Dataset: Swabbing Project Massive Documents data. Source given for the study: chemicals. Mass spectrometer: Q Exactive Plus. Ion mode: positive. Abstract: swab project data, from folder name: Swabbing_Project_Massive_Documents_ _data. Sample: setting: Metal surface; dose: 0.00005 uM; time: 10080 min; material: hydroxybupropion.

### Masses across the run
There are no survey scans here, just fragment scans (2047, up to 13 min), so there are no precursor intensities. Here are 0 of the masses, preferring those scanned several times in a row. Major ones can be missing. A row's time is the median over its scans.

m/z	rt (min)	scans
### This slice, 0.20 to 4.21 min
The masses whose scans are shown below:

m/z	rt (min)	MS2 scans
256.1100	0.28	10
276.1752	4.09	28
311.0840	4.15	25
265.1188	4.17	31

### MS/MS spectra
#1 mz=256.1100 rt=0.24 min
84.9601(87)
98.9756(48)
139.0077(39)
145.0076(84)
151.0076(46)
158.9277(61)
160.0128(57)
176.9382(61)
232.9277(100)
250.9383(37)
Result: Likely inorganic or metal-containing ion. This scan alone may not settle the call. Confidence 0.78.

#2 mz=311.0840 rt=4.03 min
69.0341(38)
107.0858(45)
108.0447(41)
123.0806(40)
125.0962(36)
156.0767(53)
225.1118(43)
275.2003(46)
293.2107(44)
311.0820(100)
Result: Likely Sulfadimethoxine, COc1cc(NS(=O)(=O)c2ccc(N)cc2)nc(OC)n1 or a close isomer (C12H14N4O4S, [M+H]+). This scan alone may not settle the call. Confidence 0.87.
Peaks:
- 69.0341 C4H5O+
- 107.0858 C8H11+
- 108.0447 C6H6NO+
- 123.0806 C8H11O+
- 125.0962 C8H13O+
- 156.0767 C6H10N3O2+
- 225.1118 C10H15N3O3+•
- 311.0820 precursor
Candidates for C12H14N4O4S [M+H]+, with the chance of each:
- 39% Sulfadimethoxine, COc1cc(NS(=O)(=O)c2ccc(N)cc2)nc(OC)n1
- 8% Sulfadoxine, COc1ncnc(NS(=O)(=O)c2ccc(N)cc2)c1OC
- 6% sulphamoprine, COc1cc(OC)nc(NS(=O)(=O)c2ccc(N)cc2)n1
- 47% something else

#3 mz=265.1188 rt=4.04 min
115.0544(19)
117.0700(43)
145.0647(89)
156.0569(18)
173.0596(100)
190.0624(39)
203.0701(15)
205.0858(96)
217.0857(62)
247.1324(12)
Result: C13H17N2O4+; most likely C13H16N2O4 as [M+H]+. No structure assigned. Confidence 0.75.
Peaks:
- 115.0544 C9H7+
- 117.0700 C9H9+
- 145.0647 C10H9O+
- 156.0569 C11H8O+•
- 173.0596 C11H9O2+ loss of C2H8N2O2
- 190.0624 C11H10O3+•
- 203.0701 C12H11O3+ loss of CH6N2O
- 205.0858 C12H13O3+ loss of CH4N2O

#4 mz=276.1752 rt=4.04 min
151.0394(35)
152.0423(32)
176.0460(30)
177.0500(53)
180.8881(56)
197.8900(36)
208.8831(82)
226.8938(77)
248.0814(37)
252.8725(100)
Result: Best ion formula, uncertain: C20H22N+. This scan alone may not settle the call. Much of the strong signal is not assigned to this ion.

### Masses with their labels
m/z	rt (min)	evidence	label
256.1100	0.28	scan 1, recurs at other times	probably an inorganic or metal-containing ion (perhaps background, or a peak's tail)
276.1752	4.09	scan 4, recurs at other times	tentatively C20H22N+ (the spectrum may be mixed) (perhaps background, or a peak's tail)
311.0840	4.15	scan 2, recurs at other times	likely Sulfadimethoxine or an isomer, C12H14N4O4S [M+H]+, often an added standard (perhaps background, or a peak's tail)
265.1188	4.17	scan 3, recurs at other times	probably C13H16N2O4 [M+H]+ (perhaps background, or a peak's tail)